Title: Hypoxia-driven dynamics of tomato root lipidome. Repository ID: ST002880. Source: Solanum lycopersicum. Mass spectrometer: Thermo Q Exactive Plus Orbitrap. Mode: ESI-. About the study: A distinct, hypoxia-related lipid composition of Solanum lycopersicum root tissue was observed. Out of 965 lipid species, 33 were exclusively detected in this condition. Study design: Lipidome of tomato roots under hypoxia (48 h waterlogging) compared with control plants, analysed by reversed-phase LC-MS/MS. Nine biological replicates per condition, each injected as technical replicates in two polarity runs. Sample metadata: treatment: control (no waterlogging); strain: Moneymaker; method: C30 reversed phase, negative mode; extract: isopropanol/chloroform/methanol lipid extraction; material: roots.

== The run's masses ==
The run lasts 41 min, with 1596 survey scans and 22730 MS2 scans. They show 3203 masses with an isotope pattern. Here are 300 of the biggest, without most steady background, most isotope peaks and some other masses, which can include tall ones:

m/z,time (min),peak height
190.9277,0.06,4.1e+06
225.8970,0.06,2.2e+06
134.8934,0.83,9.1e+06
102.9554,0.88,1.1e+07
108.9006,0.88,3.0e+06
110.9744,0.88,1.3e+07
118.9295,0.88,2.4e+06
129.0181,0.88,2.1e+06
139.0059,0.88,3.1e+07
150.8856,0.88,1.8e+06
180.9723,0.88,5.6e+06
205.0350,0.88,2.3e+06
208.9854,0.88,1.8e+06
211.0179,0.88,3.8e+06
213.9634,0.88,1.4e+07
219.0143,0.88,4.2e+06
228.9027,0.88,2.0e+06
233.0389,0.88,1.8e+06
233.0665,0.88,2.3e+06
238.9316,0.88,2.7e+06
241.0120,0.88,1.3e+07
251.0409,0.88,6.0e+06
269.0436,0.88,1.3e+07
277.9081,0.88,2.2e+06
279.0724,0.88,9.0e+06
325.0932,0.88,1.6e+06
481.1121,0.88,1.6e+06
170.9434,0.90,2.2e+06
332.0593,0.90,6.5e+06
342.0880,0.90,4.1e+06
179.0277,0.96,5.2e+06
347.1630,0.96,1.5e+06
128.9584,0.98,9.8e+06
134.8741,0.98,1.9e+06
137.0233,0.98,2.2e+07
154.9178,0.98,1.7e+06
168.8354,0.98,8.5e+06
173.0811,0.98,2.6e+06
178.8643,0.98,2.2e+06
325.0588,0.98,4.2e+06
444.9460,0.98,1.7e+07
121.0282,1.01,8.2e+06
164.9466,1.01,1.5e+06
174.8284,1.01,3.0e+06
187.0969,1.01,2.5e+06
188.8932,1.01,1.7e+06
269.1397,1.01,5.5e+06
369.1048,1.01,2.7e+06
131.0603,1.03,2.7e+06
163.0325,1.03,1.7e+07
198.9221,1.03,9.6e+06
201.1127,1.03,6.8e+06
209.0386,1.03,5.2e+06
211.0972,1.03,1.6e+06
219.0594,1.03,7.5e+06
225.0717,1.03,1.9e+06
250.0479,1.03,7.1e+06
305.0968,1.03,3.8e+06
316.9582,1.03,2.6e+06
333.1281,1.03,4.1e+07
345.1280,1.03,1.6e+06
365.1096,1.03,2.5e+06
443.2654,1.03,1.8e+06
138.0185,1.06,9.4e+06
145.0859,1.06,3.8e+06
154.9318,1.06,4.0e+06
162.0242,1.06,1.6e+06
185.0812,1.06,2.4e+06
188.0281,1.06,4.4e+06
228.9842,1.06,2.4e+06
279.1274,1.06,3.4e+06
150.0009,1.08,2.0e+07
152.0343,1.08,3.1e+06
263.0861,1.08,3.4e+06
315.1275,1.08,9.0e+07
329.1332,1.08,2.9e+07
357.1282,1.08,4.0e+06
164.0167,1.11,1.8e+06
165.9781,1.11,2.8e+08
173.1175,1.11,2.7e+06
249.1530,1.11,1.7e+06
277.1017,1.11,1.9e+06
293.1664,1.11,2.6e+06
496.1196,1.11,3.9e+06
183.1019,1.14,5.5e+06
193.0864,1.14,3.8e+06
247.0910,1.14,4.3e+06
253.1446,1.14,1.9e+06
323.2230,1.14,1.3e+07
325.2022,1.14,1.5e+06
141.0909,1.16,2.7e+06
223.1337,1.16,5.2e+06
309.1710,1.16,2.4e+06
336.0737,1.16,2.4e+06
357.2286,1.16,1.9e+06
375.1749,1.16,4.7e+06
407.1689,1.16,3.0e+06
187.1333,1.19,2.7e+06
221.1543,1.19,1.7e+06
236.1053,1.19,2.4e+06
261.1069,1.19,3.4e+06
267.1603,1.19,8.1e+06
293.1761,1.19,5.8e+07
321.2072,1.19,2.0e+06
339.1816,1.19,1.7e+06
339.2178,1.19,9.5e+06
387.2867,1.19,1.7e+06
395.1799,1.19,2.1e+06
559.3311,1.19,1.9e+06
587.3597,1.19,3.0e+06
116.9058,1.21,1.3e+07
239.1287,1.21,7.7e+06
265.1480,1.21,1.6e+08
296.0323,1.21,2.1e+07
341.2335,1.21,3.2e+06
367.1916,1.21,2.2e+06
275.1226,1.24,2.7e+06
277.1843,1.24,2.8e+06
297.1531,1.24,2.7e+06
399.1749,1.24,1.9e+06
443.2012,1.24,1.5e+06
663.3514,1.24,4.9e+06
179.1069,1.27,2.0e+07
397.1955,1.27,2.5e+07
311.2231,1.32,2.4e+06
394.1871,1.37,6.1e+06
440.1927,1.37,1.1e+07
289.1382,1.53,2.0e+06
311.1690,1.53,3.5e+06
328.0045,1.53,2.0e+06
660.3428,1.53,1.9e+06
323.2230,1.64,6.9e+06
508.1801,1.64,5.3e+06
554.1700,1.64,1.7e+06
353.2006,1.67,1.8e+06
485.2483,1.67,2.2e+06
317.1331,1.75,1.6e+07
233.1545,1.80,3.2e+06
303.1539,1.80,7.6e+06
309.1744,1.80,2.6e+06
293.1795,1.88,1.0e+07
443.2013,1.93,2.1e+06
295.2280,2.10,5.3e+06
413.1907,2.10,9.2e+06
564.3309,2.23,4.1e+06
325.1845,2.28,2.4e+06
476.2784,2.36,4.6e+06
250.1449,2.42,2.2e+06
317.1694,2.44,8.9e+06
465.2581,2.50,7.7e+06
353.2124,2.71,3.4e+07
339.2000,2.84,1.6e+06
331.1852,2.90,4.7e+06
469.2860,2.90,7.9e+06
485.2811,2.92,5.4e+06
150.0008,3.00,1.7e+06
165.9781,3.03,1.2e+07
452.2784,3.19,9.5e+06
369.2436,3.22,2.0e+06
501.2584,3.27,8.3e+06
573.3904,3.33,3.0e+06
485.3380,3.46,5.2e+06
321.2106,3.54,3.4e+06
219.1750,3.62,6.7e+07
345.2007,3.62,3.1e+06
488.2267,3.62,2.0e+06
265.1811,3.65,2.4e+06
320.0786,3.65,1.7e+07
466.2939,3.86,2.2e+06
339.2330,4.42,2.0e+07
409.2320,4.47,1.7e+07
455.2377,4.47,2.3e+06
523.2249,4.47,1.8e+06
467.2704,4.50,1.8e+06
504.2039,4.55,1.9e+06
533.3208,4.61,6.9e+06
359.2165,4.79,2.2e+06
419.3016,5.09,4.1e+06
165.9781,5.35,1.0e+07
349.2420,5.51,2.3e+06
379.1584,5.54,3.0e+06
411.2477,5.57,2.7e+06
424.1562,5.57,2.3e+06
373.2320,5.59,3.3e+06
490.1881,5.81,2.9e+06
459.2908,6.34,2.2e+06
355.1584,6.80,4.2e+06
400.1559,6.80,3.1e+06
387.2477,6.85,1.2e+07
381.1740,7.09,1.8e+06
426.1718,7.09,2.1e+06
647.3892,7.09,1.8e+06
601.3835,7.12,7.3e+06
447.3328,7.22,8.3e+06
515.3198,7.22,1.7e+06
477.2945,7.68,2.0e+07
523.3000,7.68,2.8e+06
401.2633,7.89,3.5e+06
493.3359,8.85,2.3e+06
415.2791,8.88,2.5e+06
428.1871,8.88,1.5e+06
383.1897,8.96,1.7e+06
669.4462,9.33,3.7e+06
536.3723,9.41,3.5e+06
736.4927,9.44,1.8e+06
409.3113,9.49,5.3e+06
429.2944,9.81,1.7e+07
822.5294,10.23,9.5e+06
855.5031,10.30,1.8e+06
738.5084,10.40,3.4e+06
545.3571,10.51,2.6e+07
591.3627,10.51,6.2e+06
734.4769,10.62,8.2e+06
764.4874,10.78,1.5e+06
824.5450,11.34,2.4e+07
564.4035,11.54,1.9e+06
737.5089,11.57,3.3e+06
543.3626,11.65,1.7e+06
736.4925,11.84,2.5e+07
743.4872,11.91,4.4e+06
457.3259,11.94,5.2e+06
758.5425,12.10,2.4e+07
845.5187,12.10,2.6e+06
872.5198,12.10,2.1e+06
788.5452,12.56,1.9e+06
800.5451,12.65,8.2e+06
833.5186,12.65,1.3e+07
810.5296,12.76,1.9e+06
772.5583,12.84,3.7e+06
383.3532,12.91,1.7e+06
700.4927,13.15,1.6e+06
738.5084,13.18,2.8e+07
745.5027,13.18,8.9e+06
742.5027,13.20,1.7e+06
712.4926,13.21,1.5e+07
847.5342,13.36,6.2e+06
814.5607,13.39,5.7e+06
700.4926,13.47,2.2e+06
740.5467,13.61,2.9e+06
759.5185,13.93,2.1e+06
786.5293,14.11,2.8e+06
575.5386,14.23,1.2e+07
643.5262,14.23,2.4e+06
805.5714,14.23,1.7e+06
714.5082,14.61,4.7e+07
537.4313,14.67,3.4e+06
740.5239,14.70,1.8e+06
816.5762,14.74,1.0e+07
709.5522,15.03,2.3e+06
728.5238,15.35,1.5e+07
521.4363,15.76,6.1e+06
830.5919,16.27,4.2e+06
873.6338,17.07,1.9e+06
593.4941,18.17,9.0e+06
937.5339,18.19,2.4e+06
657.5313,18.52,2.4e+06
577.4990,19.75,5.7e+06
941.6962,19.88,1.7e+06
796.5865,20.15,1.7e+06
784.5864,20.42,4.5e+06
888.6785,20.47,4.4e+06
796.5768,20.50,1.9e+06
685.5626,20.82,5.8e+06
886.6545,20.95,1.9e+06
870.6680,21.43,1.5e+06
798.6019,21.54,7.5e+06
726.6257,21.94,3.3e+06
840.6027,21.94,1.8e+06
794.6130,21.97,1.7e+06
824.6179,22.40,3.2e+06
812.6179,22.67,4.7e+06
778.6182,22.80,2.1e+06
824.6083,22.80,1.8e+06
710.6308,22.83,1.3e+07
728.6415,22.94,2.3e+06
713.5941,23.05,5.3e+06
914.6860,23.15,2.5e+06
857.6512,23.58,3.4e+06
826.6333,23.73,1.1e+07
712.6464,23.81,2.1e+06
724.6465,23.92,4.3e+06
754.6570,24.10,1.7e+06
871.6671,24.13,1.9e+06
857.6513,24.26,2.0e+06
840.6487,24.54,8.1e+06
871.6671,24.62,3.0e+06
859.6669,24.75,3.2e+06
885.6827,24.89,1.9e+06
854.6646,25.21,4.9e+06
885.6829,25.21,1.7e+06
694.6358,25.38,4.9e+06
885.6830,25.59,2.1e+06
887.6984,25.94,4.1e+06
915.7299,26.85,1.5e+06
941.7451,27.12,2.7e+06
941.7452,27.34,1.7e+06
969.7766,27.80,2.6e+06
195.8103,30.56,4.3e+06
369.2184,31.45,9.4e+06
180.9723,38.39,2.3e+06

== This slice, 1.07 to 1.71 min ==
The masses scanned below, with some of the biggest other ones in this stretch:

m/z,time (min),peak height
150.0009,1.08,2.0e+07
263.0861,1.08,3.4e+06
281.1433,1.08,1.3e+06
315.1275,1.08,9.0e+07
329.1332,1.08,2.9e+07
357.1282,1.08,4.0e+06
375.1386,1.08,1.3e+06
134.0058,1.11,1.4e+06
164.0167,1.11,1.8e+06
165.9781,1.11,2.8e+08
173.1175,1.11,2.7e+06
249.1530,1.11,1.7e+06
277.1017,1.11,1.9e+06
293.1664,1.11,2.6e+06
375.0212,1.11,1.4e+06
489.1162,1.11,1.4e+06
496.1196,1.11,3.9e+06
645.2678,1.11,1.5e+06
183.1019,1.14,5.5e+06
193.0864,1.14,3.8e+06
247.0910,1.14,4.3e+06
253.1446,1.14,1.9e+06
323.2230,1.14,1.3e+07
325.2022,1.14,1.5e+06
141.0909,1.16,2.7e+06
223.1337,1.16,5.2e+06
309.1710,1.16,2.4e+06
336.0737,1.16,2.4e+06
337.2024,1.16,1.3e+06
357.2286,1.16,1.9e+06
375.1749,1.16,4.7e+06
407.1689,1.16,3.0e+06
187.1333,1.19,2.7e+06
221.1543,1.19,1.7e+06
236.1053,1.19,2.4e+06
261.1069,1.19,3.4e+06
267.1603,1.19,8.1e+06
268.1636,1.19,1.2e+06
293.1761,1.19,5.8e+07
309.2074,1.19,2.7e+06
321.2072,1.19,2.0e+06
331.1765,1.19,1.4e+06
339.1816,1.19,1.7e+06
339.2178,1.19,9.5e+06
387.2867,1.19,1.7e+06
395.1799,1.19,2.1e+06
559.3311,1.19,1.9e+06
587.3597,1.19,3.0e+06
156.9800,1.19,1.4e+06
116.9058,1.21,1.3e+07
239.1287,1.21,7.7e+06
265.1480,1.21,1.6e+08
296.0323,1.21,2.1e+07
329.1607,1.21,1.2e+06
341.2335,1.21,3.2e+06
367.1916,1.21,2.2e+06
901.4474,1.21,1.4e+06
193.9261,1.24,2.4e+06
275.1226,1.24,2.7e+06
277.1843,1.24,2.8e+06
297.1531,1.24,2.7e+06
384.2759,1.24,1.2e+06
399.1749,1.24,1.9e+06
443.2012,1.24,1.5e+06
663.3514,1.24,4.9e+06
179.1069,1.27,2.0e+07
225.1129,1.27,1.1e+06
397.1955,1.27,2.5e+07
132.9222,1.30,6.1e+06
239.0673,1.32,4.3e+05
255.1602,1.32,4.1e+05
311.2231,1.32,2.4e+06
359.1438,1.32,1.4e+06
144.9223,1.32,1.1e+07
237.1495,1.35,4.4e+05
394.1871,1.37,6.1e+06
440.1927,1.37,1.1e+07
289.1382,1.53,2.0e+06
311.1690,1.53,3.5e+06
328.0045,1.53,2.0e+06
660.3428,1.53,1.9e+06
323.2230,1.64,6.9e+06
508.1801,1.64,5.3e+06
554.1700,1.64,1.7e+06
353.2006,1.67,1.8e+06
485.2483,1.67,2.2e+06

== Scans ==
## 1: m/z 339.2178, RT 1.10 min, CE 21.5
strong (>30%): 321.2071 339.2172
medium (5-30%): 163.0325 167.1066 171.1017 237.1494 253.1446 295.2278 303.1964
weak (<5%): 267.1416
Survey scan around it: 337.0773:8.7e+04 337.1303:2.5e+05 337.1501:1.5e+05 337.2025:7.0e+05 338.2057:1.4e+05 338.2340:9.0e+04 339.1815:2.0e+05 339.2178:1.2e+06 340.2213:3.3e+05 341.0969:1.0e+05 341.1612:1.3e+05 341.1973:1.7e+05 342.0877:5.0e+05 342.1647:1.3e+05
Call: Likely formula C19H32O5 ([M-H]-, ion C19H31O5-). Confidence 0.98.
Peaks:
171.1017: C9H15O3-
237.1494: C14H21O3-
253.1446: C14H21O4- loss of C5H10O
295.2278: C18H31O3- loss of CO2
303.1964: C19H27O3- loss of 2 H2O
321.2071: C19H29O4- loss of H2O
339.2172: precursor

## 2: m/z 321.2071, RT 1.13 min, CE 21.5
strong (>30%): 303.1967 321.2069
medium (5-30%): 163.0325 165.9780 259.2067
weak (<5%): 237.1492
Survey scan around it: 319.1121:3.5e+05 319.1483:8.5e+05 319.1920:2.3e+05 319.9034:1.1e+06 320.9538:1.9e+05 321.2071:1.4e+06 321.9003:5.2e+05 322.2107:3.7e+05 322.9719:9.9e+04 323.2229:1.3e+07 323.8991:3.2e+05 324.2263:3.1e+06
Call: Elutes with scan 1, and the two masses fit one molecule, C19H32O5, as [M-H]- there and [M-H-H2O]- here. So this ion is probably C19H29O4-.
Peaks:
237.1492: C14H21O3- loss of C5H8O
259.2067: C18H27O- loss of CH2O3
303.1967: C19H27O3- loss of H2O
321.2069: precursor

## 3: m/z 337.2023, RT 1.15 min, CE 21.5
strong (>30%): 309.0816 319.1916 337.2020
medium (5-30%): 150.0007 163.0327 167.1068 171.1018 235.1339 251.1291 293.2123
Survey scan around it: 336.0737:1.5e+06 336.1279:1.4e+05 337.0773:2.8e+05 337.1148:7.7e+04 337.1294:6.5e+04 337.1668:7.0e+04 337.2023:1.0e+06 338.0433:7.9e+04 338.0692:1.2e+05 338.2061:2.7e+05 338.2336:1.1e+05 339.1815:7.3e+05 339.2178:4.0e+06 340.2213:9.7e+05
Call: Likely formula C19H30O5 ([M-H]-, ion C19H29O5-). Confidence 0.98.
Peaks:
167.1068: C10H15O2-
171.1018: C9H15O3-
235.1339: C14H19O3-
251.1291: C14H19O4- loss of C5H10O
293.2123: C18H29O3- loss of CO2
319.1916: C19H27O4- loss of H2O
337.2020: precursor

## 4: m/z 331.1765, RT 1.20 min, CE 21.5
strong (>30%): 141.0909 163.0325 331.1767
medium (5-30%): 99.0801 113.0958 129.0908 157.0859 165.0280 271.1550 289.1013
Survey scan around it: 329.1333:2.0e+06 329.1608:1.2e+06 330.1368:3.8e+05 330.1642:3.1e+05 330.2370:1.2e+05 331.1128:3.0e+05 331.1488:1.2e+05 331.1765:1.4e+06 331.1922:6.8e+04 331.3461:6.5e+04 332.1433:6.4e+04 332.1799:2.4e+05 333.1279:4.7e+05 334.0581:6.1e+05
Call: Neutral losses: C2H4O2 to 271.1550.

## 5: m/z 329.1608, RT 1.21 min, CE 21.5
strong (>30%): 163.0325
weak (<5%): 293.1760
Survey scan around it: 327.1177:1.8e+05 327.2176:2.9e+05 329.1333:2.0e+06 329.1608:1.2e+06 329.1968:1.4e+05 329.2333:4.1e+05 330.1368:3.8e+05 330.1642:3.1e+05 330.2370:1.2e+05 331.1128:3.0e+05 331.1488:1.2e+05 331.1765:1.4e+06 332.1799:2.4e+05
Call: Ion formula C16H25O7-; adduct and structure open. A better scan would help confirm this. Much of the strong signal is not assigned to this ion. The spectrum may be mixed.

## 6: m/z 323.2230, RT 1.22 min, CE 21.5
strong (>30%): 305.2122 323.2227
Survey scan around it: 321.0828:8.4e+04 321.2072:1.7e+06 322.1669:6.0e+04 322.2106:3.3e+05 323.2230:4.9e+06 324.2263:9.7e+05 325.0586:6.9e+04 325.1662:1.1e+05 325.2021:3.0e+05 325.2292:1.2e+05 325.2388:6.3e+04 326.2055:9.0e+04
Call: Ion formula C19H31O4-; adduct and structure open. Confidence 0.98.
Peaks:
305.2122: C19H29O3- loss of H2O
323.2227: precursor

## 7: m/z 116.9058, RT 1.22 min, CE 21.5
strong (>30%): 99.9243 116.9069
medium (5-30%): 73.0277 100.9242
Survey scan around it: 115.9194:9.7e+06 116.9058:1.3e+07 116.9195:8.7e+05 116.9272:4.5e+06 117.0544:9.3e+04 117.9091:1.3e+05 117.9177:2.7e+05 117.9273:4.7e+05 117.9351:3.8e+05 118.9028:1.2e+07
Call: Reads as inorganic or metal-containing ion. A better scan would help confirm this. Confidence 0.78.

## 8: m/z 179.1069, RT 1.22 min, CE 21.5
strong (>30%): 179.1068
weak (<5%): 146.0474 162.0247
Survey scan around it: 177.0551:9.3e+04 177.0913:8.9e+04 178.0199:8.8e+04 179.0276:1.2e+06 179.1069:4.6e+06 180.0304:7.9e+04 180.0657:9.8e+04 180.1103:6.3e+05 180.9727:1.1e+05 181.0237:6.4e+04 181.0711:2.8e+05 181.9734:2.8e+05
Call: Reads as inorganic or metal-containing ion. A better scan would help confirm this. Confidence 0.78.

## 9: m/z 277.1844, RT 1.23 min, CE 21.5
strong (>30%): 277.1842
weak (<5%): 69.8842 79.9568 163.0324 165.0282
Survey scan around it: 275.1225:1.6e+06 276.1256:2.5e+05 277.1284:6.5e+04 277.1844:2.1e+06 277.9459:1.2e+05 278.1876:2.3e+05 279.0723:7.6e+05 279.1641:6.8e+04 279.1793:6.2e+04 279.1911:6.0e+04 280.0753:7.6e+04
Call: Tentative composition C14H29O3S-. A better scan would help confirm this.

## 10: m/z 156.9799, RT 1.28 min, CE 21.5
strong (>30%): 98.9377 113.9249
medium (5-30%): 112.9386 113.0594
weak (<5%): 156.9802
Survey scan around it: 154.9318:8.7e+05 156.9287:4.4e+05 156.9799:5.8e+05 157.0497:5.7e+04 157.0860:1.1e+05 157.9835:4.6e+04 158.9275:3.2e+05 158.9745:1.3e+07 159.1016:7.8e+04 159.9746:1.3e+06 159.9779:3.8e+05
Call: Reads as inorganic or metal-containing ion. Confidence 0.80. The spectrum may be mixed.

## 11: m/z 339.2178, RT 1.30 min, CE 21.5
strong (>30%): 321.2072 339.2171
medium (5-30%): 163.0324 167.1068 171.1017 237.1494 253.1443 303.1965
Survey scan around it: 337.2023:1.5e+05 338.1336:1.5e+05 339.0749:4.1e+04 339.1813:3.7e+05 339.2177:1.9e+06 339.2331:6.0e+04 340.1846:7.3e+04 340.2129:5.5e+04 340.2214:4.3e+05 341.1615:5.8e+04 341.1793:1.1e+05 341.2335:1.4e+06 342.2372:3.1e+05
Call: Likely formula C19H32O5 ([M-H]-, ion C19H31O5-). Confidence 0.99.
Peaks:
167.1068: C10H15O2-
171.1017: C9H15O3-
237.1494: C14H21O3-
253.1443: C14H21O4- loss of C5H10O
303.1965: C19H27O3- loss of 2 H2O
321.2072: C19H29O4- loss of H2O
339.2171: precursor

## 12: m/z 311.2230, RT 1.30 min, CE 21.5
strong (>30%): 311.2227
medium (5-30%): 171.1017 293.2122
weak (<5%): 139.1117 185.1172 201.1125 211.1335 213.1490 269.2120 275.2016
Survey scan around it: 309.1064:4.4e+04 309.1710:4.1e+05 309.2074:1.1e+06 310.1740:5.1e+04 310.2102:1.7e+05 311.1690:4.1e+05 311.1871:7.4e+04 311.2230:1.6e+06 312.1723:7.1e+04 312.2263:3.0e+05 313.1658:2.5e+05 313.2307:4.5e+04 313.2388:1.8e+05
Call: Likely formula C18H32O4 ([M-H]-, ion C18H31O4-). Confidence 0.98.
Peaks:
171.1017: C9H15O3-
201.1125: C10H17O4-
211.1335: C12H19O3-
213.1490: C12H21O3- loss of C6H10O
269.2120: C16H29O3- loss of C2H2O
275.2016: C18H27O2- loss of 2 H2O
293.2122: C18H29O3- loss of H2O
311.2227: precursor
Ranked candidates for C18H32O4 [M-H]-:
CCCCCC1OC1CC1OC1CCCCCCCC(=O)O: 0.18
none of these: 0.82

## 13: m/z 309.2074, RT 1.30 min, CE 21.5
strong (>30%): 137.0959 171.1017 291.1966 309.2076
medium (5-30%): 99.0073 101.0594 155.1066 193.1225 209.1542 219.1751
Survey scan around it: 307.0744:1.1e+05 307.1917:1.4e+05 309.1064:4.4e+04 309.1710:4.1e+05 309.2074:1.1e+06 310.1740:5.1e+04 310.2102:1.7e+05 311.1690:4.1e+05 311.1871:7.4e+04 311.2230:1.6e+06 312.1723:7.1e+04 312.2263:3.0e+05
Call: Ion formula C18H29O4-; adduct and structure open. A better scan would help confirm this. Confidence 0.97.
Peaks:
171.1017: C9H15O3-
193.1225: C12H17O2-
209.1542: C13H21O2-
219.1751: C15H23O- loss of C3H6O3
291.1966: C18H27O3- loss of H2O
309.2076: precursor

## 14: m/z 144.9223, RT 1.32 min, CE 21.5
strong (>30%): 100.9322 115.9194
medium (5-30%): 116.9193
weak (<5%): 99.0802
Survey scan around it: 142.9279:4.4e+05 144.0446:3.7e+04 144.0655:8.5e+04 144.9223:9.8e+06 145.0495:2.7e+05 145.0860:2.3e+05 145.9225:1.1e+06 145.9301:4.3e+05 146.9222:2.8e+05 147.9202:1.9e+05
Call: Reads as inorganic or metal-containing ion. Confidence 0.80.

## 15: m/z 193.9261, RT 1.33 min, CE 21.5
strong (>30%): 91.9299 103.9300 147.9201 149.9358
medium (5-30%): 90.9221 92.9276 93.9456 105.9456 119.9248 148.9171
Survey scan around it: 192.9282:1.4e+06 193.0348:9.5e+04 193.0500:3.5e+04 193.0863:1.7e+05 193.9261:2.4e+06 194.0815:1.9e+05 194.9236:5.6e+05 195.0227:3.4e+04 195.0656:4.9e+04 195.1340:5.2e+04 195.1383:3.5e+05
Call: Reads as inorganic or metal-containing ion. Confidence 0.80.

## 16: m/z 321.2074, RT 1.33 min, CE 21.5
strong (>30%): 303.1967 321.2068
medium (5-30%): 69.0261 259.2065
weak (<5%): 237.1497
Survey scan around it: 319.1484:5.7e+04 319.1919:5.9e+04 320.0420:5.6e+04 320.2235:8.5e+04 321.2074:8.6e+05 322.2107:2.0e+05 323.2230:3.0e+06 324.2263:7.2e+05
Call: This mass peaks at the same time as that of scan 1, and together they fit one molecule, C19H32O5, as [M-H]- there and [M-H-H2O]- here. The ion is then C19H29O4-.
Peaks:
237.1497: C14H21O3- loss of C5H8O
259.2065: C18H27O- loss of CH2O3
303.1967: C19H27O3- loss of H2O
321.2068: precursor

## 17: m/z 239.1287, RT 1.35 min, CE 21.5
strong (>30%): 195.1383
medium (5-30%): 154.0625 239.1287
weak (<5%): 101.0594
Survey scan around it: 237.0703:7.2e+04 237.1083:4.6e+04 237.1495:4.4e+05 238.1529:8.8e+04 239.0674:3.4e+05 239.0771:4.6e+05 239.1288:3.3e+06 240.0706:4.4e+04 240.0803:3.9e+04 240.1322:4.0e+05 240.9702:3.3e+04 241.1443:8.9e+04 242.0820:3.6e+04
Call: Likely formula C13H20O4 ([M-H]-, ion C13H19O4-). Confidence 0.99.
Peaks:
195.1383: C12H19O2- loss of CO2
239.1287: precursor
Ranked candidates for C13H20O4 [M-H]-:
CC(C)CC(=O)C1=C(O)C(CC(C)C)OC1=O: 0.07
CC(C)(C)C(=O)C1(O)OC(=O)C=C1C(C)(C)C (in silico): 0.07
none of these: 0.86

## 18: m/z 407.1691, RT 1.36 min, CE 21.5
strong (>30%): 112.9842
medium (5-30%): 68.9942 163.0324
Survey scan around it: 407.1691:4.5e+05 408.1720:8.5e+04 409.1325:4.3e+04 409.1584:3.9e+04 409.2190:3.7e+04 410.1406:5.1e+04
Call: Ion formula C19H26F3O6-; adduct and structure open. This ion alone may not settle the call.

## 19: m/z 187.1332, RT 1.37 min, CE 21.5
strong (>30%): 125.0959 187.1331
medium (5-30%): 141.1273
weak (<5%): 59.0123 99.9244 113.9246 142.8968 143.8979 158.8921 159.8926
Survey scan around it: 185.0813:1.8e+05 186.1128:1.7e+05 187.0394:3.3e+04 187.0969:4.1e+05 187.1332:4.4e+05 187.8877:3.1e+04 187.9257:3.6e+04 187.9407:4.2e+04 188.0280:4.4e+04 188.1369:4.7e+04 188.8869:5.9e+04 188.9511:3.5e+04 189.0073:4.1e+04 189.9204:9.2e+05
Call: Neutral losses: CH2O2 to 141.1273. The spectrum may be mixed.

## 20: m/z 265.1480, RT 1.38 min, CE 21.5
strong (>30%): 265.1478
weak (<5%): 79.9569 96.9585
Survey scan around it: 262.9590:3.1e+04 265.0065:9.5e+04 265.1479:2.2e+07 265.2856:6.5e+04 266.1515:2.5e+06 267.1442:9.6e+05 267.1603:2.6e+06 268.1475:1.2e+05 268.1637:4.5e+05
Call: Ion formula C12H25O4S-; adduct and structure open. A better scan would help confirm this.

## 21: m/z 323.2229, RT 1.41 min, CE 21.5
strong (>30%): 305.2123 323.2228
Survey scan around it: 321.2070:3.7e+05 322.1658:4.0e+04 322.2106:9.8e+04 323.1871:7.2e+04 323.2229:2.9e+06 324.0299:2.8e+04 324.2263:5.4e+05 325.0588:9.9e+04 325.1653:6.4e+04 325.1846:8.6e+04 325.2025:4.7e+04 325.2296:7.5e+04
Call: Ion formula C19H31O4-; adduct and structure open. Confidence 0.98.
Peaks:
305.2123: C19H29O3- loss of H2O
323.2228: precursor

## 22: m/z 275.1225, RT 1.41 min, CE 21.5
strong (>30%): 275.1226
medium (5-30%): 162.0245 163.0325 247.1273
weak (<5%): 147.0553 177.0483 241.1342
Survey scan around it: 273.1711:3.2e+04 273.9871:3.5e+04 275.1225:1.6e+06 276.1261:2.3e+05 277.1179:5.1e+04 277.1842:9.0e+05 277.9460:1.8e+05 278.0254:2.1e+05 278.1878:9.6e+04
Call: Likely formula C15H20N2OS ([M-H]-, ion C15H19N2OS-). Confidence 0.88.
Peaks:
163.0325: C8H7N2S-
177.0483: C9H9N2S- loss of C6H10O
241.1342: C15H17N2O- loss of H2S
247.1273: C14H19N2S- loss of CO
275.1226: precursor
Ranked candidates for C15H20N2OS [M-H]-:
Cc1cc(C)c(C#N)c(SCC2(O)CCCCC2)n1: 0.10
3-(2-hydroxycycloheptyl)-7-methyl-1H-benzimidazole-2-thione, Cc1cccc2c1[nH]c(=S)n2C1CCCCCC1O: 0.04
3-(2-hydroxycycloheptyl)-5-methyl-1H-benzimidazole-2-thione, Cc1ccc2[nH]c(=S)n(C3CCCCCC3O)c2c1: 0.03
3-(2-hydroxycycloheptyl)-6-methyl-1H-benzimidazole-2-thione, Cc1ccc2c(c1)[nH]c(=S)n2C1CCCCCC1O: 0.03
none of these: 0.80

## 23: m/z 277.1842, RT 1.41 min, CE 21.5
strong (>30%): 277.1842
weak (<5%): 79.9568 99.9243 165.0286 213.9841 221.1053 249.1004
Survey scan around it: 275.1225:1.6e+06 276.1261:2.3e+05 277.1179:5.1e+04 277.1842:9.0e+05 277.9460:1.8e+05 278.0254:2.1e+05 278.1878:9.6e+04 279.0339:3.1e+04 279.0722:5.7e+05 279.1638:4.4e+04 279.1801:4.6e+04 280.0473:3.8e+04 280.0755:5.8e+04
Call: Tentative composition C14H29O3S-. A better scan would help confirm this.

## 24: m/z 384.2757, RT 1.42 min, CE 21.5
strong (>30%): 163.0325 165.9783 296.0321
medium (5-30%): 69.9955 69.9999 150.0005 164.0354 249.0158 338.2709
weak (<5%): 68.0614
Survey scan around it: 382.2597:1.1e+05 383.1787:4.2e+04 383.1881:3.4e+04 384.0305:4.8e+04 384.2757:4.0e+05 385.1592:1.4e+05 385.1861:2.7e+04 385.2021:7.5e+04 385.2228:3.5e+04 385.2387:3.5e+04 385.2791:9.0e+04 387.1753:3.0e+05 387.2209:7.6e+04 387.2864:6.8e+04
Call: Tentative composition C21H38NO5-. A better scan would help confirm this. Much of the strong signal is not assigned to this ion.

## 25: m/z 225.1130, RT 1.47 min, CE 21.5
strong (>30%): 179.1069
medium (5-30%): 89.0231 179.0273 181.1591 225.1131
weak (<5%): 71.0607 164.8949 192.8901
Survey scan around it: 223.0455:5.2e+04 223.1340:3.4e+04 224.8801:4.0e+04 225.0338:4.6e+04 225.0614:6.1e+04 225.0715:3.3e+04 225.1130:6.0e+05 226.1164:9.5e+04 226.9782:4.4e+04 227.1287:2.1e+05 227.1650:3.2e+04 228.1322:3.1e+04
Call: Tentative composition C12H17O4-. A better scan would help confirm this. Confidence 0.83.
Peaks:
179.1069: C11H15O2- loss of CH2O2
225.1131: precursor

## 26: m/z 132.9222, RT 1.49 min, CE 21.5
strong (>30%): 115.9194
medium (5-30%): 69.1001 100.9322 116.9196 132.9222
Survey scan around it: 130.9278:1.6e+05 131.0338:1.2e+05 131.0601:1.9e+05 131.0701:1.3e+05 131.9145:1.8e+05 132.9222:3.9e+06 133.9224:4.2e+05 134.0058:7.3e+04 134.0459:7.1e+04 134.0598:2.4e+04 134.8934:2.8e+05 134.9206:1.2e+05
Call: Reads as inorganic or metal-containing ion. A better scan would help confirm this. Confidence 0.78.

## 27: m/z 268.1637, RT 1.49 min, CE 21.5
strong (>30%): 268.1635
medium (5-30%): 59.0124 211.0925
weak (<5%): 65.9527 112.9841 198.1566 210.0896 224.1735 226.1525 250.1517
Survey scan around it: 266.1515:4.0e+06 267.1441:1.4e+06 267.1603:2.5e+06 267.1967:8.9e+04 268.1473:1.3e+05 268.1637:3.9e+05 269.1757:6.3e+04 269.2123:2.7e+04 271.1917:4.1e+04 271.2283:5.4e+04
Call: Tentative composition C15H23O4-. The selected precursor is its M+1 isotope peak.

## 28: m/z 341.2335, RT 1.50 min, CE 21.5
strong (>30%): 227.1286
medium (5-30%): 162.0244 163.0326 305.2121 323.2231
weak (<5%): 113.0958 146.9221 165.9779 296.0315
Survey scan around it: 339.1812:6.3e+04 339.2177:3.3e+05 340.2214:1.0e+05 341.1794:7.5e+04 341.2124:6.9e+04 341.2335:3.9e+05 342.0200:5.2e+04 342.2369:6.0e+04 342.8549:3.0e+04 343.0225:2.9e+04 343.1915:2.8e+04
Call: Ion formula C19H33O5-; adduct and structure open. Confidence 0.97. Likely class: Fatty Acyls. A better scan would help confirm this.
Peaks:
227.1286: C12H19O4-
305.2121: C19H29O3- loss of 2 H2O
323.2231: C19H31O4- loss of H2O

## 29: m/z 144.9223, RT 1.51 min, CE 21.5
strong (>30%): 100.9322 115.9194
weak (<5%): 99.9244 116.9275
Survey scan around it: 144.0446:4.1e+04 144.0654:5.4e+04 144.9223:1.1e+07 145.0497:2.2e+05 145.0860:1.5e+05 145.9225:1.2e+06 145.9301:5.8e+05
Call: Reads as inorganic or metal-containing ion. Confidence 0.80.

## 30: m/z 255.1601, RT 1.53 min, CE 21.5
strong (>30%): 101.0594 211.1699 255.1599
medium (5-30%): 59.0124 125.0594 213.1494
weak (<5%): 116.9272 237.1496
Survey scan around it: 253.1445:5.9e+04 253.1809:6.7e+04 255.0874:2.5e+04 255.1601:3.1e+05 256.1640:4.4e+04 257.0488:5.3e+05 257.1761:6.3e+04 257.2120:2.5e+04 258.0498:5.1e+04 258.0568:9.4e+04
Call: Likely formula C14H24O4 ([M-H]-, ion C14H23O4-). Confidence 0.77.
Peaks:
211.1699: C13H23O2- loss of CO2
213.1494: C12H21O3- loss of C2H2O
237.1496: C14H21O3- loss of H2O
255.1599: precursor

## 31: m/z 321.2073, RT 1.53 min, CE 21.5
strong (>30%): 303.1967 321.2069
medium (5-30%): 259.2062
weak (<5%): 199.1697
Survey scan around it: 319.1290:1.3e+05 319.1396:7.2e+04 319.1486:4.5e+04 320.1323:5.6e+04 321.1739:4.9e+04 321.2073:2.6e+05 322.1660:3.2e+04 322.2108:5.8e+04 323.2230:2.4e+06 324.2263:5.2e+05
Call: This mass peaks at the same time as that of scan 1, and the two masses fit one molecule, C19H32O5, as [M-H]- there and [M-H-H2O]- here. That would make the ion C19H29O4-.
Peaks:
199.1697: C12H23O2-
259.2062: C18H27O- loss of CH2O3
303.1967: C19H27O3- loss of H2O
321.2069: precursor

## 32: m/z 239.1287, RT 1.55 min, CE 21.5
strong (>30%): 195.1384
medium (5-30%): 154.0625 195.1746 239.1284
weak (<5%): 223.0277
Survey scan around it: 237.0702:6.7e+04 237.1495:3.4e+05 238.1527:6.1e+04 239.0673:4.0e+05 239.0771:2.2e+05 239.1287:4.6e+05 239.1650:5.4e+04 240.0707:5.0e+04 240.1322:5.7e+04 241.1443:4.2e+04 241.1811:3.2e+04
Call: Likely formula C13H20O4 ([M-H]-, ion C13H19O4-). A better scan would help confirm this. Confidence 0.78. The spectrum may be mixed.
Peaks:
195.1384: C12H19O2- loss of CO2
239.1284: precursor

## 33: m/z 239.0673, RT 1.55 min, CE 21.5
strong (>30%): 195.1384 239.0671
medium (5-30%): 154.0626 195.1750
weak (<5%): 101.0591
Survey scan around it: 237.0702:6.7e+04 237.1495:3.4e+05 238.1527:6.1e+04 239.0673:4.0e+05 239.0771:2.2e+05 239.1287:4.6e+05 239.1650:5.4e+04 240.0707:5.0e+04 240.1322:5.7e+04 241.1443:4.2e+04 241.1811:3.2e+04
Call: Ion formula C10H11N2O5-; adduct and structure open. A better scan would help confirm this. The spectrum may be mixed.

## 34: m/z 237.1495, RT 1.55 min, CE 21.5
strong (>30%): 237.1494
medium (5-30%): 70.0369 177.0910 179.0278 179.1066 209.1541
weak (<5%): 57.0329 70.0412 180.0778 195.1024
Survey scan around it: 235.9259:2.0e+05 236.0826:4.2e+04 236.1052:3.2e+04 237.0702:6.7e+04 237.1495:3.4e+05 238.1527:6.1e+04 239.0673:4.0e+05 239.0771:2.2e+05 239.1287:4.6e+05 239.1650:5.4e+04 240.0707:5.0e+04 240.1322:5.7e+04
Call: Ion formula C14H21O3-; adduct and structure open. A better scan would help confirm this.

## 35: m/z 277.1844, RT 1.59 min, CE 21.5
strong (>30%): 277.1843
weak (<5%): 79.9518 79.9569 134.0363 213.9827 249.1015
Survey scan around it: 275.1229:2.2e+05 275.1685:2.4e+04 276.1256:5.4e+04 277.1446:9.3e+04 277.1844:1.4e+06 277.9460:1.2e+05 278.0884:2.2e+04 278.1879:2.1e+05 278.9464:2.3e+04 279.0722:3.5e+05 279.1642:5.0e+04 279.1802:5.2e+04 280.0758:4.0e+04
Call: Tentative composition C14H29O3S-. A better scan would help confirm this.

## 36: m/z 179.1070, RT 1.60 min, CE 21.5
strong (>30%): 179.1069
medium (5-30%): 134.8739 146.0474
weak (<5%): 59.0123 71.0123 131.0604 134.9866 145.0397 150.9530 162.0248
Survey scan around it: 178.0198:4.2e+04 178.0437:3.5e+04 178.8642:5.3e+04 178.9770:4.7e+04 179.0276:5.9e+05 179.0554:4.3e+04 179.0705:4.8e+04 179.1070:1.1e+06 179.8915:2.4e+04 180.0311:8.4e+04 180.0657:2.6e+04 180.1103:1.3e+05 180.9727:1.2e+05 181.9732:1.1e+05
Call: Reads as inorganic or metal-containing ion. A better scan would help confirm this. Confidence 0.78.

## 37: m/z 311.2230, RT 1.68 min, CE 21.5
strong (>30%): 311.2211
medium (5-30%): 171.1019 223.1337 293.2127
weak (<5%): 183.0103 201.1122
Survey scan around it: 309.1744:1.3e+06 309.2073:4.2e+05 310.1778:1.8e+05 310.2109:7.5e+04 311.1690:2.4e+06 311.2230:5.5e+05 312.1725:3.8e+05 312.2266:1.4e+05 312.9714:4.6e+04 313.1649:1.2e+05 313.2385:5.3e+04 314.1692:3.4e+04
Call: Likely formula C18H32O4 ([M-H]-, ion C18H31O4-). Confidence 0.99.
Peaks:
171.1019: C9H15O3-
201.1122: C10H17O4-
223.1337: C13H19O3- loss of C5H12O
293.2127: C18H29O3- loss of H2O
311.2211: precursor

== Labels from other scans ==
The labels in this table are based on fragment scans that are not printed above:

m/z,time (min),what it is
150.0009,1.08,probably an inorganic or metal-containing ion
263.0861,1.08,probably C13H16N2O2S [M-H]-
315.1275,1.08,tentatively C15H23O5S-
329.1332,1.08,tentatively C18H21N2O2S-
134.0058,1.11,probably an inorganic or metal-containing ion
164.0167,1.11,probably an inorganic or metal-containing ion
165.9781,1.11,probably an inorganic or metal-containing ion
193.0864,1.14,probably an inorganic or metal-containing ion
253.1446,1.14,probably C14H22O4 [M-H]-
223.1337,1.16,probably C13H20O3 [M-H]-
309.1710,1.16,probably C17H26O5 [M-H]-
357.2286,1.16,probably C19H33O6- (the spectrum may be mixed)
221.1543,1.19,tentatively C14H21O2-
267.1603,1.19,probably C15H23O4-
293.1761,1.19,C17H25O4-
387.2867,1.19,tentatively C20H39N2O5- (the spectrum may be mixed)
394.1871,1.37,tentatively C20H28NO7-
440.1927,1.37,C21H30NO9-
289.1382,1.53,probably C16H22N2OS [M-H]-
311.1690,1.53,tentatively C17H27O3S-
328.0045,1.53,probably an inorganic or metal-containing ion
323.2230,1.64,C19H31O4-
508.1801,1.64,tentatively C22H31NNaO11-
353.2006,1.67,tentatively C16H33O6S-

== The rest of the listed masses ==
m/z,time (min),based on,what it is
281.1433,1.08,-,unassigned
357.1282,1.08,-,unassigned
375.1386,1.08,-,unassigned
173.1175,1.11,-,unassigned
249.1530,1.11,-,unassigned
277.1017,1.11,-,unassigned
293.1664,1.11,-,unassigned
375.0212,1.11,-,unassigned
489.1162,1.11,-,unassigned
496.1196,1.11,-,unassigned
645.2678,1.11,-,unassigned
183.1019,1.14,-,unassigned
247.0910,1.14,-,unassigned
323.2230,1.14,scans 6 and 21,C19H31O4-
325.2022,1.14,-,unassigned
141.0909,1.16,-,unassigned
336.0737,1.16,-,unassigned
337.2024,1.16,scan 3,probably C19H30O5 [M-H]-
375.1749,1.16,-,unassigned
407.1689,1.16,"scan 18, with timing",probably [M+CF3COO]- of the molecule that gives 293.1761 (C17H26O4)
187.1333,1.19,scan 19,unassigned
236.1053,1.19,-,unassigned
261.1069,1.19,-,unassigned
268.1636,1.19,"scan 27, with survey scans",probably an isotope peak of 267.1603
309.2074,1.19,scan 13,probably C18H29O4-
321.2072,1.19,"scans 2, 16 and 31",probably C19H30O4 [M-H]-
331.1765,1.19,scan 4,unassigned
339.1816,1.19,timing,probably [M+HCOO]- of the molecule that gives 293.1761 (C17H26O4)
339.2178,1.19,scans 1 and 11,probably C19H32O5 [M-H]-
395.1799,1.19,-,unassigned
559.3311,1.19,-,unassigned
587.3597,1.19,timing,probably [2M-H]- of the molecule that gives 293.1761 (C17H26O4)
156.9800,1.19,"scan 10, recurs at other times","probably an inorganic or metal-containing ion (perhaps background, or a peak's tail)"
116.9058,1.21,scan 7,probably an inorganic or metal-containing ion
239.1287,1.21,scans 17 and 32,probably C13H20O4 [M-H]-
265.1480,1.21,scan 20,probably C12H25O4S-
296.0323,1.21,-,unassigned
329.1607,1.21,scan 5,probably C16H25O7- (the spectrum may be mixed)
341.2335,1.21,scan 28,probably C19H33O5-
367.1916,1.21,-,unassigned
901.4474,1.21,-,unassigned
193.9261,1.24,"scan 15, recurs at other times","probably an inorganic or metal-containing ion (perhaps background, or a peak's tail)"
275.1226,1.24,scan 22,probably C15H20N2OS [M-H]-
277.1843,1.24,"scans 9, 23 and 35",tentatively C14H29O3S-
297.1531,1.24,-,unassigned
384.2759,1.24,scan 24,tentatively C21H38NO5- (the spectrum may be mixed)
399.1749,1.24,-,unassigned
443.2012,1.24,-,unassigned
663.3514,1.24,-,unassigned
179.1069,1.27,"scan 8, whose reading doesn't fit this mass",unassigned
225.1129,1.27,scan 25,tentatively C12H17O4-
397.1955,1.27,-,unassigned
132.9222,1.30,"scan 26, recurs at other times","probably an inorganic or metal-containing ion (perhaps background, or a peak's tail)"
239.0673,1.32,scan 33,probably C10H11N2O5- (the spectrum may be mixed)
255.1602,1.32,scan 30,probably C14H24O4 [M-H]-
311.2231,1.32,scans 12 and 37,probably C18H32O4 [M-H]-
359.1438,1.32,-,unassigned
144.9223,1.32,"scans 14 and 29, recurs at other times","probably an inorganic or metal-containing ion (perhaps background, or a peak's tail)"
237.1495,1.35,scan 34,probably C14H21O3-
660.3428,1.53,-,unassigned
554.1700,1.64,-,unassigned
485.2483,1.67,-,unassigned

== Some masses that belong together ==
- At 1.19 min, 4 masses probably come from one molecule, C17H26O4: 293.1761 [M-H]-, 339.1816 [M+HCOO]-, 407.1689 [M+CF3COO]- and 587.3597 [2M-H]-.